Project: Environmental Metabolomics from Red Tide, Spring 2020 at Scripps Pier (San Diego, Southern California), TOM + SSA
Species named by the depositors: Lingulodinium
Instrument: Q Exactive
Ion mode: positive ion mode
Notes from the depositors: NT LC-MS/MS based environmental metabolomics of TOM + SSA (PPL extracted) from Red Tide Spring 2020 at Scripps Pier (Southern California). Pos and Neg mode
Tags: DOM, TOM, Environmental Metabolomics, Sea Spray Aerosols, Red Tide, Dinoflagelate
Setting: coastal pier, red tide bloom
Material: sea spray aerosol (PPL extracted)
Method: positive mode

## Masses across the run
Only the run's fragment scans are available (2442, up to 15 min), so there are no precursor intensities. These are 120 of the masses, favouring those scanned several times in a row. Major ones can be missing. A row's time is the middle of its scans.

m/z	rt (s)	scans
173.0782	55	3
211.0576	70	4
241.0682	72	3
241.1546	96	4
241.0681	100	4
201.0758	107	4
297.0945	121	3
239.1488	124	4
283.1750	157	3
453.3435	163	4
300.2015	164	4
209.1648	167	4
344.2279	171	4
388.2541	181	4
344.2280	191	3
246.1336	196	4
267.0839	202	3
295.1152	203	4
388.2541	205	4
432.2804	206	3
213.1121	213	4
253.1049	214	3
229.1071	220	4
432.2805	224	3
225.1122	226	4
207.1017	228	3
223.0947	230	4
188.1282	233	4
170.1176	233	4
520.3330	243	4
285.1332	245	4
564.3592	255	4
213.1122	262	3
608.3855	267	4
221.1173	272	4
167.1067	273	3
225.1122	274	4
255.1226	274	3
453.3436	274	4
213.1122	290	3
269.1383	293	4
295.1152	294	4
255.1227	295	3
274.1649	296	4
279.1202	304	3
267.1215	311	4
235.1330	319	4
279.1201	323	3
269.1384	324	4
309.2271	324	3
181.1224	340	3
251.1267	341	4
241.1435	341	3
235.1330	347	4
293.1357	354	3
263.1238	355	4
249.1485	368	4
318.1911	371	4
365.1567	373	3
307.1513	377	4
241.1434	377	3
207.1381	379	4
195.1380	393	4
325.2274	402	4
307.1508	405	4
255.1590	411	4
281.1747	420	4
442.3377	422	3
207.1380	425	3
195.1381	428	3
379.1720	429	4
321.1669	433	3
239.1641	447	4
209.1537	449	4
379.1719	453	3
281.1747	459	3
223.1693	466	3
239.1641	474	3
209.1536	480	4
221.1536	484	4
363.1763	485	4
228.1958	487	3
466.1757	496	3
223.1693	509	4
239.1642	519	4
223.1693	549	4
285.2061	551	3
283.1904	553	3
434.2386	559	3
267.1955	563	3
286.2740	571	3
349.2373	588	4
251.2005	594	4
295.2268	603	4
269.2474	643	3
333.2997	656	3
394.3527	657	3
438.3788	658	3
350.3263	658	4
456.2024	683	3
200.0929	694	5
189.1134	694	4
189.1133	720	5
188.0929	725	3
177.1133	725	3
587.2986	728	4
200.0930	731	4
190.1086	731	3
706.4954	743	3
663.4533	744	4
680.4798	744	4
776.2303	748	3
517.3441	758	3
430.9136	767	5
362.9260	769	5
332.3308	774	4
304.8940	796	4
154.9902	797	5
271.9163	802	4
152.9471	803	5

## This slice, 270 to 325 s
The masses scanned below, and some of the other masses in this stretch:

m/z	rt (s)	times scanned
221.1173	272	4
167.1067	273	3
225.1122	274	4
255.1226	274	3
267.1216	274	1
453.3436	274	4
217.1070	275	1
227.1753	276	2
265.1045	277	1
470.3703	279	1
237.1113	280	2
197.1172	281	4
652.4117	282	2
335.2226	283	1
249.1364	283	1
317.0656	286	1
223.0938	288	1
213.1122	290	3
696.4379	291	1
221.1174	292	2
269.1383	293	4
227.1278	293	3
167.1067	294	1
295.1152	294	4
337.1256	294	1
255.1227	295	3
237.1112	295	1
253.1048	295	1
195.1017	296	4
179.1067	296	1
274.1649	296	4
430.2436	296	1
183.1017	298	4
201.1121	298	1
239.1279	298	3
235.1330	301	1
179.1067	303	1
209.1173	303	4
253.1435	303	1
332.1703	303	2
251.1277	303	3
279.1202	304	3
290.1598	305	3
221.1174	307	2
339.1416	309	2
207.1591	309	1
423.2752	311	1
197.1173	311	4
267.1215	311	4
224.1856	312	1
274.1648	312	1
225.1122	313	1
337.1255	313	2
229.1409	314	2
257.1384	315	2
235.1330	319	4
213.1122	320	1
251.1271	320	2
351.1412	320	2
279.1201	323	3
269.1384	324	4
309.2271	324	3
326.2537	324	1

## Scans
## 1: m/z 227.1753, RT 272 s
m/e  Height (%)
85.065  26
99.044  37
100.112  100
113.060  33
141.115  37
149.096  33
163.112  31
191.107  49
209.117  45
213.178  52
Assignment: Best ion formula, uncertain: C12H23N2O2+. Confidence 0.77.
Peak assignments: 163.112: C11H15O+; 149.096: C10H13O+; 113.060: C6H9O2+ loss of C6H14N2; 100.112: C6H14N+ loss of C6H9NO2; 99.044: C5H7O2+ loss of C7H16N2; 85.065: C5H9O+ loss of C7H14N2O

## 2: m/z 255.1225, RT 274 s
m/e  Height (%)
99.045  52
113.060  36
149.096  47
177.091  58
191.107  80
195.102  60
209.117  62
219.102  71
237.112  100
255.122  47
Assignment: Ion C13H19O5+, likely [M+H]+ of C13H18O5; structure open. Confidence 0.87.
Peak assignments: 255.122: precursor; 237.112: C13H17O4+ loss of H2O; 219.102: C13H15O3+ loss of 2 H2O; 209.117: C12H17O3+ loss of CH2O2; 195.102: C11H15O3+ loss of C2H4O2; 191.107: C12H15O2+ loss of CH2O2 + H2O; 177.091: C11H13O2+ loss of C2H6O3; 149.096: C10H13O+ loss of C3H6O4; 113.060: C6H9O2+ loss of C7H10O3; 99.045: C5H7O2+ loss of C8H12O3

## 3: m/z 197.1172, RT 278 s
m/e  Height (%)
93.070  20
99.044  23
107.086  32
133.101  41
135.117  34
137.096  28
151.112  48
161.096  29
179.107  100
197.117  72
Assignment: Likely Loliolide, CC1(C)CC(O)CC2(C)OC(=O)C=C12 or a close isomer (C11H16O3, [M+H]+). Confidence 0.78. Likely class: Benzofurans.
Peak assignments: 197.117: precursor; 179.107: C11H15O2+ loss of H2O; 161.096: C11H13O+ loss of 2 H2O; 151.112: C10H15O+ loss of CH2O2; 137.096: C9H13O+ loss of C2H4O2; 135.117: C10H15+ loss of CH2O3; 133.101: C10H13+ loss of CH2O2 + H2O; 107.086: C8H11+ loss of C3H6O3; 99.044: C5H7O2+ loss of C6H10O; 93.070: C7H9+ loss of C4H8O3
Ranked candidates for C11H16O3 [M+H]+: Loliolide, CC1(C)CC(O)CC2(C)OC(=O)C=C12 (0.41); other (0.59)

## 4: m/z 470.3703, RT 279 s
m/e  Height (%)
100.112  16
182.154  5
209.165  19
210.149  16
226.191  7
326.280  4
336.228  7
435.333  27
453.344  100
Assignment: Tentatively O=C1CCCCC(=O)NCCCCCCNC(=O)CCCCC(=O)NCCCCCCN1 (C24H44N4O4, [M+NH4]+). Confidence 0.68.
Peak assignments: 453.344: C24H45N4O4+ loss of NH3; 435.333: C24H43N4O3+ loss of H2O + NH3; 226.191: C12H24N3O+; 210.149: C12H20NO2+; 209.165: C12H21N2O+; 182.154: C11H20NO+; 100.112: C6H14N+
Ranked candidates for C24H44N4O4 [M+NH4]+: O=C1CCCCC(=O)NCCCCCCNC(=O)CCCCC(=O)NCCCCCCN1 (0.68); other (0.32)

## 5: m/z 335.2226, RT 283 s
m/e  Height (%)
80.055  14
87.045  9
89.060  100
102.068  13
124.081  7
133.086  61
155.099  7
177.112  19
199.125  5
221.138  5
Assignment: Ion C20H31O4+, likely [M+H]+ of C20H30O4; structure open. Confidence 0.78.
Peak assignments: 87.045: C4H7O2+
Ranked candidates for C20H30O4 [M+H]+: Prostaglandin J2, CCCCCC(O)C=CC1C(=O)C=CC1CC=CCCCC(=O)O (0.28); other (0.72)

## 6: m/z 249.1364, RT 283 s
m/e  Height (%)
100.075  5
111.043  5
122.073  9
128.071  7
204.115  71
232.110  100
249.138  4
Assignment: Ion C11H22ClN2O2+, likely [M+H]+ of C11H21ClN2O2; structure open. Confidence 0.88. Likely class: Fatty Acyls.
Peak assignments: 249.138: precursor; 232.110: C11H19ClNO2+ loss of NH3; 204.115: C10H19ClNO+ loss of CH3NO; 128.071: C6H10NO2+ loss of C5H12ClN; 122.073: C5H13ClN+ loss of C6H9NO2
Ranked candidates for C11H21ClN2O2 [M+H]+: NC(=O)CCCCC(=O)NCCCCCCl (in silico) (0.21); other (0.79)

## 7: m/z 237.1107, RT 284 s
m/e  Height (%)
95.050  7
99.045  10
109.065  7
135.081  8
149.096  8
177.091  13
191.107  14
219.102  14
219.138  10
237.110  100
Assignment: Best ion formula, uncertain: C11H18NaO4+. Another ion of the same compound would help confirm this. Confidence 0.52.
Peak assignments: 237.110: precursor; 177.091: C11H13O2+; 149.096: C10H13O+; 109.065: C7H9O+ loss of C4H9NaO3; 99.045: C5H7O2+ loss of C6H11NaO2; 95.050: C6H7O+ loss of C5H11NaO3

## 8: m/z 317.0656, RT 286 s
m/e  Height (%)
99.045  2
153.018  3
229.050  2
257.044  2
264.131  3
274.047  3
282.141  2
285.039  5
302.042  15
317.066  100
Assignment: Composition C16H13O7+; not identified further. Confidence 1.00.
Peak assignments: 317.066: precursor; 302.042: C15H10O7+•; 285.039: C15H9O6+ loss of CH4O; 274.047: C14H10O6+•; 229.050: C13H9O4+ loss of C3H4O3; 153.018: C7H5O4+ loss of C9H8O3; 99.045: C5H7O2+

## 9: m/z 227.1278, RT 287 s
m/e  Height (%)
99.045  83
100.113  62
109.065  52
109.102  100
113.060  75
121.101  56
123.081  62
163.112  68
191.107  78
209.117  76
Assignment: Ion C12H19O4+, likely [M+H]+ of C12H18O4; structure open. Confidence 0.90.
Peak assignments: 209.117: C12H17O3+ loss of H2O; 191.107: C12H15O2+ loss of 2 H2O; 163.112: C11H15O+ loss of CH2O2 + H2O; 113.060: C6H9O2+ loss of C6H10O2; 109.102: C8H13+ loss of C4H6O4; 109.065: C7H9O+ loss of C5H10O3; 99.045: C5H7O2+ loss of C7H12O2

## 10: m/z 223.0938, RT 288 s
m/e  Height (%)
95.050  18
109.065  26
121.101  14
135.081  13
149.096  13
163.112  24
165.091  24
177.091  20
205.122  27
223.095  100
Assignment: Ion C10H16NaO4+, likely [M+Na]+ of C10H16O4; structure open. Confidence 0.82.
Peak assignments: 223.095: precursor; 165.091: C10H13O2+; 149.096: C10H13O+; 109.065: C7H9O+ loss of C3H7NaO3; 95.050: C6H7O+ loss of C4H9NaO3

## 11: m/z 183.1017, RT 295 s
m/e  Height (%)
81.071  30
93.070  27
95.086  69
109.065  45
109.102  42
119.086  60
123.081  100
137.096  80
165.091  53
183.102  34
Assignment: Composition C10H15O3+; not identified further. Confidence 1.00.
Peak assignments: 183.102: precursor; 165.091: C10H13O2+ loss of H2O; 137.096: C9H13O+ loss of CH2O2; 119.086: C9H11+ loss of CH2O2 + H2O; 109.102: C8H13+ loss of C2H2O3; 109.065: C7H9O+ loss of C3H6O2; 95.086: C7H11+ loss of C3H4O3; 93.070: C7H9+ loss of C3H6O3; 81.071: C6H9+ loss of C4H6O3

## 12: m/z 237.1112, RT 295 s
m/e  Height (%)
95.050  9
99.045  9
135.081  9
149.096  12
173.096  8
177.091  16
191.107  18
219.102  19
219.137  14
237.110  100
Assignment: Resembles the [M+H-H2O]+ spectrum of artemisinin (CC1CCC2C(C)C(=O)OC3OC4(C)CCC1C32OO4, m/z 265.1434); the precursor differs by -C2H4. That gives C13H17O4+. The link is tentative.
Peak assignments: 237.110: precursor; 219.102: C13H15O3+ loss of H2O; 191.107: C12H15O2+ loss of CH2O2; 177.091: C11H13O2+ loss of C2H4O2; 173.096: C12H13O+ loss of CH2O2 + H2O; 149.096: C10H13O+ loss of C3H4O3; 99.045: C5H7O2+ loss of C8H10O2; 95.050: C6H7O+ loss of C7H10O3

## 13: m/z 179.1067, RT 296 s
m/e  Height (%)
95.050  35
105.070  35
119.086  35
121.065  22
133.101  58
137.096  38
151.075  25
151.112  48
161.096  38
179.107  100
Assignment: Composition C11H15O2+; not identified further. Confidence 1.00.
Peak assignments: 179.107: precursor; 161.096: C11H13O+ loss of H2O; 151.112: C10H15O+ loss of CO; 151.075: C9H11O2+ loss of C2H4; 137.096: C9H13O+ loss of C2H2O; 133.101: C10H13+ loss of CH2O2; 121.065: C8H9O+ loss of C3H6O; 119.086: C9H11+ loss of C2H4O2; 105.070: C8H9+ loss of C3H6O2; 95.050: C6H7O+ loss of C5H8O

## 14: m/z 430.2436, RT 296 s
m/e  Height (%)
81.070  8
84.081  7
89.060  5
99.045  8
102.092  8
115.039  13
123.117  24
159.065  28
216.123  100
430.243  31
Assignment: Composition C21H36NO8+; not identified further. Confidence 0.99. Likely class: Carboxylic acids and derivatives.
Peak assignments: 430.243: precursor; 216.123: C10H18NO4+; 159.065: C7H11O4+; 123.117: C9H15+; 115.039: C5H7O3+; 102.092: C5H12NO+; 99.045: C5H7O2+; 89.060: C4H9O2+; 84.081: C5H10N+; 81.070: C6H9+

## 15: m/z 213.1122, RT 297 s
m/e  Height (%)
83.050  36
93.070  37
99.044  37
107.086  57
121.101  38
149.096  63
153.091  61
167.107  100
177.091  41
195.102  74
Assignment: Composition C11H17O4+; not identified further. Confidence 1.00.
Peak assignments: 195.102: C11H15O3+ loss of H2O; 177.091: C11H13O2+ loss of 2 H2O; 167.107: C10H15O2+ loss of CH2O2; 153.091: C9H13O2+ loss of C2H4O2; 149.096: C10H13O+ loss of CH2O2 + H2O; 107.086: C8H11+ loss of C3H6O4; 99.044: C5H7O2+ loss of C6H10O2; 93.070: C7H9+ loss of C4H8O4; 83.050: C5H7O+ loss of C6H10O3

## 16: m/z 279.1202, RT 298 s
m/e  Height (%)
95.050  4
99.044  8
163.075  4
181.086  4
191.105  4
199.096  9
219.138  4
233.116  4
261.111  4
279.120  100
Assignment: Ion C13H20NaO5+, likely [M+Na]+ of C13H20O5; structure open. Confidence 0.94.
Peak assignments: 279.120: precursor; 261.111: C13H18NaO4+ loss of H2O; 199.096: C10H15O4+ loss of C3H5NaO; 191.105: C10H16NaO2+ loss of C3H4O3; 181.086: C10H13O3+ loss of C3H7NaO2; 163.075: C10H11O2+; 99.044: C5H7O2+ loss of C8H13NaO3; 95.050: C6H7O+ loss of C7H13NaO4

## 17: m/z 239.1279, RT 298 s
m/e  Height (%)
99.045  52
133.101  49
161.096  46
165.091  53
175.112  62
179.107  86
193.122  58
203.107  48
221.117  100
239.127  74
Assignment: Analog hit: artemisinin | CC1CCC2C(C)C(=O)OC3OC4(C)CCC1C32OO4 | [M+H-H2O]+ | delta -26.0157 | -C2H2. Ion formula C13H19O4+. The link is tentative.
Peak assignments: 239.127: precursor; 221.117: C13H17O3+ loss of H2O; 203.107: C13H15O2+ loss of 2 H2O; 193.122: C12H17O2+ loss of CH2O2; 179.107: C11H15O2+ loss of C2H4O2; 175.112: C12H15O+ loss of CH2O2 + H2O; 165.091: C10H13O2+ loss of C3H6O2; 161.096: C11H13O+ loss of C2H6O3; 133.101: C10H13+ loss of C3H6O4; 99.045: C5H7O2+ loss of C8H12O2

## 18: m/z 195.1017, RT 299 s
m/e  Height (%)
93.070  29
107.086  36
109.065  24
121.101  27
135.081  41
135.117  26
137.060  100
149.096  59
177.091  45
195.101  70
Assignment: Composition C11H15O3+; not identified further. Confidence 1.00.
Peak assignments: 195.101: precursor; 177.091: C11H13O2+ loss of H2O; 149.096: C10H13O+ loss of CH2O2; 137.060: C8H9O2+ loss of C3H6O; 109.065: C7H9O+ loss of C4H6O2; 107.086: C8H11+ loss of C3H4O3; 93.070: C7H9+ loss of C4H6O3

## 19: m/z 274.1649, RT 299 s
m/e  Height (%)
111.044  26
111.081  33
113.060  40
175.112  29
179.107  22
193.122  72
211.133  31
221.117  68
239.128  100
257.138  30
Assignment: Composition C13H24NO5+; not identified further. Confidence 1.00.
Peak assignments: 257.138: C13H21O5+ loss of NH3; 239.128: C13H19O4+ loss of H2O + NH3; 221.117: C13H17O3+ loss of 2 H2O + NH3; 211.133: C12H19O3+ loss of CH5NO2; 193.122: C12H17O2+; 179.107: C11H15O2+; 175.112: C12H15O+; 113.060: C6H9O2+ loss of C7H15NO3; 111.081: C7H11O+ loss of C6H13NO4; 111.044: C6H7O2+ loss of C7H17NO3

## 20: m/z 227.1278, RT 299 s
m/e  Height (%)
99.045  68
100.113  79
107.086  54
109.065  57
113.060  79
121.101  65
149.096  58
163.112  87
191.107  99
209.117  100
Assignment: Ion C12H19O4+, likely [M+H]+ of C12H18O4; structure open. Confidence 0.94.
Peak assignments: 209.117: C12H17O3+ loss of H2O; 191.107: C12H15O2+ loss of 2 H2O; 163.112: C11H15O+ loss of CH2O2 + H2O; 149.096: C10H13O+ loss of C2H6O3; 113.060: C6H9O2+ loss of C6H10O2; 109.065: C7H9O+ loss of C5H10O3; 107.086: C8H11+ loss of C4H8O4; 99.045: C5H7O2+ loss of C7H12O2

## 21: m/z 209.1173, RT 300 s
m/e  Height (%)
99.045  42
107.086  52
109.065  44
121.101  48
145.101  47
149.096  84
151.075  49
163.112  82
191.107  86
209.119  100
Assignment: Composition C12H17O3+; not identified further. Confidence 0.99.
Peak assignments: 209.119: precursor; 191.107: C12H15O2+ loss of H2O; 163.112: C11H15O+ loss of CH2O2; 151.075: C9H11O2+ loss of C3H6O; 149.096: C10H13O+ loss of C2H4O2; 145.101: C11H13+ loss of CH2O2 + H2O; 109.065: C7H9O+ loss of C5H8O2; 107.086: C8H11+ loss of C4H6O3; 99.045: C5H7O2+ loss of C7H10O

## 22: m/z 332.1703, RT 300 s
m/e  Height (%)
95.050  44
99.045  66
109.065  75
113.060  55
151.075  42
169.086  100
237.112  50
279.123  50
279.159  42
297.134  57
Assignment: Ion C15H26NO7+, likely [M+NH4]+ of C15H22O7; structure open. Confidence 0.96.
Peak assignments: 297.134: C15H21O6+ loss of H2O + NH3; 279.123: C15H19O5+ loss of 2 H2O + NH3; 237.112: C13H17O4+; 169.086: C9H13O3+ loss of C6H13NO4; 151.075: C9H11O2+ loss of C6H15NO5; 113.060: C6H9O2+; 109.065: C7H9O+; 99.045: C5H7O2+; 95.050: C6H7O+

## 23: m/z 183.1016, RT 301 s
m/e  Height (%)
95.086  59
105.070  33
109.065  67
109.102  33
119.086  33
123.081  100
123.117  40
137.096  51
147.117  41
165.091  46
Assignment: Composition C10H15O3+; not identified further. Confidence 0.99.
Peak assignments: 165.091: C10H13O2+ loss of H2O; 137.096: C9H13O+ loss of CH2O2; 119.086: C9H11+ loss of CH2O2 + H2O; 109.102: C8H13+ loss of C2H2O3; 109.065: C7H9O+ loss of C3H6O2; 105.070: C8H9+ loss of C2H6O3; 95.086: C7H11+ loss of C3H4O3

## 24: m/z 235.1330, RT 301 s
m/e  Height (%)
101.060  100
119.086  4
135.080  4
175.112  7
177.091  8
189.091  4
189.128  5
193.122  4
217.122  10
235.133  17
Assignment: Composition C14H19O3+; not identified further. Confidence 1.00.
Peak assignments: 235.133: precursor; 217.122: C14H17O2+ loss of H2O; 189.128: C13H17O+ loss of CH2O2; 189.091: C12H13O2+ loss of C2H6O; 177.091: C11H13O2+ loss of C3H6O; 175.112: C12H15O+ loss of C2H4O2; 101.060: C5H9O2+ loss of C9H10O

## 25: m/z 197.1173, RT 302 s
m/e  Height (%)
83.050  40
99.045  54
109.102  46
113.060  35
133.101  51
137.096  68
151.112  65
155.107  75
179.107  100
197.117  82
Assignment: Ion C11H17O3+, likely [M+H]+ of C11H16O3; structure open. Confidence 0.76.
Peak assignments: 197.117: precursor; 179.107: C11H15O2+ loss of H2O; 155.107: C9H15O2+ loss of C2H2O; 151.112: C10H15O+ loss of CH2O2; 137.096: C9H13O+ loss of C2H4O2; 133.101: C10H13+ loss of CH2O2 + H2O; 113.060: C6H9O2+ loss of C5H8O; 109.102: C8H13+ loss of C3H4O3; 99.045: C5H7O2+ loss of C6H10O; 83.050: C5H7O+ loss of C6H10O2
Ranked candidates for C11H16O3 [M+H]+: Loliolide, CC1(C)CC(O)CC2(C)OC(=O)C=C12 (0.10); other (0.90)

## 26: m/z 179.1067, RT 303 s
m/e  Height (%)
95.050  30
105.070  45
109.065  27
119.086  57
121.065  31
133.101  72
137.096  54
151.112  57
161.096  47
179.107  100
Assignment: Composition C11H15O2+; not identified further. Confidence 1.00.
Peak assignments: 179.107: precursor; 161.096: C11H13O+ loss of H2O; 151.112: C10H15O+ loss of CO; 137.096: C9H13O+ loss of C2H2O; 133.101: C10H13+ loss of CH2O2; 121.065: C8H9O+ loss of C3H6O; 119.086: C9H11+ loss of C2H4O2; 109.065: C7H9O+ loss of C4H6O; 105.070: C8H9+ loss of C3H6O2; 95.050: C6H7O+ loss of C5H8O

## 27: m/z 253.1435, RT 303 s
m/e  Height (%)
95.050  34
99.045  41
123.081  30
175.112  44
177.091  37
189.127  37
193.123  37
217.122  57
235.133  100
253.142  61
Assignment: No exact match. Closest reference: artemisinin, CC1CCC2C(C)C(=O)OC3OC4(C)CCC1C32OO4 ([M+H-H2O]+ 265.1434), shifted by -12.0000 (-C). Ion formula C14H21O4+. The scaffold is a hypothesis.
Peak assignments: 253.142: precursor; 235.133: C14H19O3+ loss of H2O; 217.122: C14H17O2+ loss of 2 H2O; 193.123: C12H17O2+ loss of C2H4O2; 189.127: C13H17O+ loss of CH2O2 + H2O; 177.091: C11H13O2+ loss of C3H8O2; 175.112: C12H15O+ loss of C2H6O3; 99.045: C5H7O2+ loss of C9H14O2; 95.050: C6H7O+ loss of C8H14O3

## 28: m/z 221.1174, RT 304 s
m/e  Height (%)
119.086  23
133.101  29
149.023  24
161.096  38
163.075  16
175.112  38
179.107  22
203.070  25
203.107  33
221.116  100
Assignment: Elutes with scan 16, and together they fit one molecule, C13H20O5, as [M+Na]+ there and [M+H-2H2O]+ here. So this ion is probably C13H17O3+.
Peak assignments: 221.116: precursor; 203.107: C13H15O2+ loss of H2O; 179.107: C11H15O2+ loss of C2H2O; 175.112: C12H15O+ loss of CH2O2; 163.075: C10H11O2+ loss of C3H6O; 161.096: C11H13O+ loss of C2H4O2; 149.023: C8H5O3+ loss of C5H12; 133.101: C10H13+ loss of C3H4O3; 119.086: C9H11+ loss of C4H6O3

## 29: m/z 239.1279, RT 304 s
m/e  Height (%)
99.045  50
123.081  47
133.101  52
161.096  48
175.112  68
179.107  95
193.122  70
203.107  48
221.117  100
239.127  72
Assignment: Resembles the [M+H-H2O]+ spectrum of artemisinin (CC1CCC2C(C)C(=O)OC3OC4(C)CCC1C32OO4, m/z 265.1434); the precursor differs by -C2H2. That gives C13H19O4+. Treat the relationship as a lead only.
Peak assignments: 239.127: precursor; 221.117: C13H17O3+ loss of H2O; 203.107: C13H15O2+ loss of 2 H2O; 193.122: C12H17O2+ loss of CH2O2; 179.107: C11H15O2+ loss of C2H4O2; 175.112: C12H15O+ loss of CH2O2 + H2O; 161.096: C11H13O+ loss of C2H6O3; 133.101: C10H13+ loss of C3H6O4; 99.045: C5H7O2+ loss of C8H12O2

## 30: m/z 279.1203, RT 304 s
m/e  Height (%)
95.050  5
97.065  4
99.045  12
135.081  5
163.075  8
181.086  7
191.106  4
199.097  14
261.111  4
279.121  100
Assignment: Ion C13H20NaO5+, likely [M+Na]+ of C13H20O5; structure open. Confidence 0.95.
Peak assignments: 279.121: precursor; 199.097: C10H15O4+ loss of C3H5NaO; 191.106: C10H16NaO2+ loss of C3H4O3; 181.086: C10H13O3+ loss of C3H7NaO2; 163.075: C10H11O2+; 99.045: C5H7O2+ loss of C8H13NaO3; 97.065: C6H9O+ loss of C7H11NaO4; 95.050: C6H7O+ loss of C7H13NaO4

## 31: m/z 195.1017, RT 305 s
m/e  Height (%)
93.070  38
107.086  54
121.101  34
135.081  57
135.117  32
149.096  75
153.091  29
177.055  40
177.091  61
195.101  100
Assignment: Composition C11H15O3+; not identified further. Confidence 1.00.
Peak assignments: 195.101: precursor; 177.091: C11H13O2+ loss of H2O; 153.091: C9H13O2+ loss of C2H2O; 149.096: C10H13O+ loss of CH2O2; 107.086: C8H11+ loss of C3H4O3; 93.070: C7H9+ loss of C4H6O3

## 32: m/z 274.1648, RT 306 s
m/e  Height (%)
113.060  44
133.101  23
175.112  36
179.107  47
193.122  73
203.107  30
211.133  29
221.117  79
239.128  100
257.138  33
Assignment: Composition C13H24NO5+; not identified further. Confidence 1.00.
Peak assignments: 257.138: C13H21O5+ loss of NH3; 239.128: C13H19O4+ loss of H2O + NH3; 221.117: C13H17O3+ loss of 2 H2O + NH3; 211.133: C12H19O3+ loss of CH5NO2; 203.107: C13H15O2+; 193.122: C12H17O2+; 179.107: C11H15O2+; 175.112: C12H15O+; 133.101: C10H13+; 113.060: C6H9O2+ loss of C7H15NO3

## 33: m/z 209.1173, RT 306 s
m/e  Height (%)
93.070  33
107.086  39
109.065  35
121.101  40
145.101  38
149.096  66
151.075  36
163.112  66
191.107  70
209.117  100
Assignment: Composition C12H17O3+; not identified further. Confidence 1.00.
Peak assignments: 209.117: precursor; 191.107: C12H15O2+ loss of H2O; 163.112: C11H15O+ loss of CH2O2; 151.075: C9H11O2+ loss of C3H6O; 149.096: C10H13O+ loss of C2H4O2; 145.101: C11H13+ loss of CH2O2 + H2O; 109.065: C7H9O+ loss of C5H8O2; 107.086: C8H11+ loss of C4H6O3; 93.070: C7H9+ loss of C5H8O3

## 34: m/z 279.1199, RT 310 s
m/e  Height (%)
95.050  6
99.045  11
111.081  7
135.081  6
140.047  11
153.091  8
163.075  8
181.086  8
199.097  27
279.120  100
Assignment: Ion C13H20NaO5+, likely [M+Na]+ of C13H20O5; structure open. Confidence 0.92.
Peak assignments: 279.120: precursor; 199.097: C10H15O4+ loss of C3H5NaO; 181.086: C10H13O3+ loss of C3H7NaO2; 163.075: C10H11O2+; 153.091: C9H13O2+ loss of C4H7NaO3; 140.047: C7H8O3+•; 111.081: C7H11O+ loss of C6H9NaO4; 99.045: C5H7O2+ loss of C8H13NaO3; 95.050: C6H7O+ loss of C7H13NaO4

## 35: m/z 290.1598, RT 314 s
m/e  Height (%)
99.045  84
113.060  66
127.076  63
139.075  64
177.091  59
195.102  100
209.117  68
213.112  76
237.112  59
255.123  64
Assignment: Composition C13H24NO6+; not identified further. Confidence 1.00.
Peak assignments: 255.123: C13H19O5+ loss of H2O + NH3; 237.112: C13H17O4+ loss of 2 H2O + NH3; 213.112: C11H17O4+ loss of C2H7NO2; 209.117: C12H17O3+; 195.102: C11H15O3+; 177.091: C11H13O2+; 139.075: C8H11O2+ loss of C5H13NO4; 127.076: C7H11O2+ loss of C6H13NO4; 113.060: C6H9O2+ loss of C7H15NO4; 99.045: C5H7O2+ loss of C8H17NO4

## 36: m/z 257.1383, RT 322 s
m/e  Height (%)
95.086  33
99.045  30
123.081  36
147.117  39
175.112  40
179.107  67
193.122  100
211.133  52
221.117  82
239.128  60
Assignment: Composition C13H21O5+; not identified further. Confidence 1.00.
Peak assignments: 239.128: C13H19O4+ loss of H2O; 221.117: C13H17O3+ loss of 2 H2O; 211.133: C12H19O3+ loss of CH2O2; 193.122: C12H17O2+ loss of CH2O2 + H2O; 179.107: C11H15O2+ loss of C2H6O3; 175.112: C12H15O+; 147.117: C11H15+ loss of C2H6O5; 99.045: C5H7O2+ loss of C8H14O3; 95.086: C7H11+ loss of C6H10O5

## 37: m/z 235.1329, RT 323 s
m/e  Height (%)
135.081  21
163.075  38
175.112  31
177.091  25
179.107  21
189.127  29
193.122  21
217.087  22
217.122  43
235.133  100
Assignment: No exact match. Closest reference: Dihydroartemisinin, CC1CCC2C(C)C(O)OC3OC4(C)CCC1C32OO4 ([M+H-2H2O]+ 249.1485), shifted by -14.0157 (-CH2). That gives C14H19O3+. The link is tentative.
Peak assignments: 235.133: precursor; 217.122: C14H17O2+ loss of H2O; 189.127: C13H17O+ loss of CH2O2; 179.107: C11H15O2+ loss of C3H4O; 177.091: C11H13O2+ loss of C3H6O; 175.112: C12H15O+ loss of C2H4O2

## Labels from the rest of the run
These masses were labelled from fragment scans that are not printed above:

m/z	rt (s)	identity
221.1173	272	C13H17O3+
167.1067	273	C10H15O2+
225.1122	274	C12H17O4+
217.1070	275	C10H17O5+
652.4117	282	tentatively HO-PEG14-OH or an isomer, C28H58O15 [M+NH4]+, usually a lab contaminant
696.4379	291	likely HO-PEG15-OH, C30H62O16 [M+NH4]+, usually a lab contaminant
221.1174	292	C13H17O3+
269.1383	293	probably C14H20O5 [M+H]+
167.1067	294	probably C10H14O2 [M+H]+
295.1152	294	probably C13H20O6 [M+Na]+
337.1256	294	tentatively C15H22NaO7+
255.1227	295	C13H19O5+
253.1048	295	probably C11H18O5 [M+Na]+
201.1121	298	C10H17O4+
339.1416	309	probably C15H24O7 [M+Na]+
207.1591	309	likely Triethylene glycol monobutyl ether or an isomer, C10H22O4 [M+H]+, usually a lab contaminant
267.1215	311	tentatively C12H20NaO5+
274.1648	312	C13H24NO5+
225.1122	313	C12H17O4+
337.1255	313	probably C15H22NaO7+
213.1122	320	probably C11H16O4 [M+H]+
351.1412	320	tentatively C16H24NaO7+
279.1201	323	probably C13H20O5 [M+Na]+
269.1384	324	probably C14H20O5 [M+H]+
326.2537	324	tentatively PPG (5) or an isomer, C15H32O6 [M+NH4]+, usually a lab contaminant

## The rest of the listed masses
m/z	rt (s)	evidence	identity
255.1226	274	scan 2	probably C13H18O5 [M+H]+
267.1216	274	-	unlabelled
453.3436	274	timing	probably [M+H]+ of the molecule that gives 470.3703 (tentatively O=C1CCCCC(=O)NCCCCCCNC(=O)CCCCC(=O)NCCCCCCN1), usually a lab contaminant
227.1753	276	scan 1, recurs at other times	tentatively C12H23N2O2+ (perhaps background, or a peak's tail)
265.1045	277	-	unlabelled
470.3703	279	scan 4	tentatively O=C1CCCCC(=O)NCCCCCCNC(=O)CCCCC(=O)NCCCCCCN1, C24H44N4O4 [M+NH4]+, usually a lab contaminant
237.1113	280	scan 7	tentatively C11H18NaO4+
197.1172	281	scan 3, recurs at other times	likely Loliolide or an isomer, C11H16O3 [M+H]+ (perhaps background, or a peak's tail)
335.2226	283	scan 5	probably C20H30O4 [M+H]+
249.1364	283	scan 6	probably C11H21ClN2O2 [M+H]+
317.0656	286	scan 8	C16H13O7+
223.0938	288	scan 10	probably C10H16O4 [M+Na]+
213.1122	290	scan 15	C11H17O4+
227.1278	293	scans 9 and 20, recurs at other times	probably C12H18O4 [M+H]+ (perhaps background, or a peak's tail)
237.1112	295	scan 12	C13H17O4+
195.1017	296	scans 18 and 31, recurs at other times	C11H15O3+ (perhaps background, or a peak's tail)
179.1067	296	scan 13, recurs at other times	C11H15O2+ (perhaps background, or a peak's tail)
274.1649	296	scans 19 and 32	C13H24NO5+
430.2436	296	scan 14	C21H36NO8+
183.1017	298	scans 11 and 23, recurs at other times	C10H15O3+ (perhaps background, or a peak's tail)
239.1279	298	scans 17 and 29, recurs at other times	C13H19O4+ (perhaps background, or a peak's tail)
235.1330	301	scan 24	C14H19O3+
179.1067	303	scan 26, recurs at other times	C11H15O2+ (perhaps background, or a peak's tail)
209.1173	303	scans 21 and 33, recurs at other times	C12H17O3+ (perhaps background, or a peak's tail)
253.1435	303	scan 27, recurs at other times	C14H21O4+ (perhaps background, or a peak's tail)
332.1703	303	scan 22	probably C15H22O7 [M+NH4]+
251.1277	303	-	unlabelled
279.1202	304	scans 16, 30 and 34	probably C13H20O5 [M+Na]+
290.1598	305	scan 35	C13H24NO6+
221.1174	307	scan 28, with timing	probably [M+H-2H2O]+ of the molecule that gives 279.1202 (C13H20O5)
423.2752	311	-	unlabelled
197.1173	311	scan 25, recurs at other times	probably C11H16O3 [M+H]+ (perhaps background, or a peak's tail)
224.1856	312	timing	probably [M+NH4]+ of the molecule that gives 207.1591 (likely Triethylene glycol monobutyl ether or an isomer), usually a lab contaminant
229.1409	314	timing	probably [M+Na]+ of the molecule that gives 207.1591 (likely Triethylene glycol monobutyl ether or an isomer), usually a lab contaminant
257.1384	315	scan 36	C13H21O5+
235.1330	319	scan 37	C14H19O3+
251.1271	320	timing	probably [M+H-H2O]+ of the molecule that gives 269.1384 (C14H20O5)
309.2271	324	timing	probably [M+H]+ of the molecule that gives 326.2537 (tentatively PPG (5) or an isomer), usually a lab contaminant

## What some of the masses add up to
- At 279 s, 2 masses probably come from one molecule, tentatively O=C1CCCCC(=O)NCCCCCCNC(=O)CCCCC(=O)NCCCCCCN1 (C24H44N4O4), usually a lab contaminant: 470.3703 [M+NH4]+ and 453.3436 [M+H]+.
- At 304 s, 2 masses probably come from one molecule, C13H20O5: 279.1202 [M+Na]+ and 221.1174 [M+H-2H2O]+.
- At 309 s, 3 masses probably come from one molecule, likely Triethylene glycol monobutyl ether or an isomer (C10H22O4), usually a lab contaminant: 207.1591 [M+H]+, 229.1409 [M+Na]+ and 224.1856 [M+NH4]+.
- At 324 s, 2 masses probably come from one molecule, C14H20O5: 269.1384 [M+H]+ and 251.1271 [M+H-H2O]+.
- At 324 s, 2 masses probably come from one molecule, tentatively PPG (5) or an isomer (C15H32O6), usually a lab contaminant: 326.2537 [M+NH4]+ and 309.2271 [M+H]+.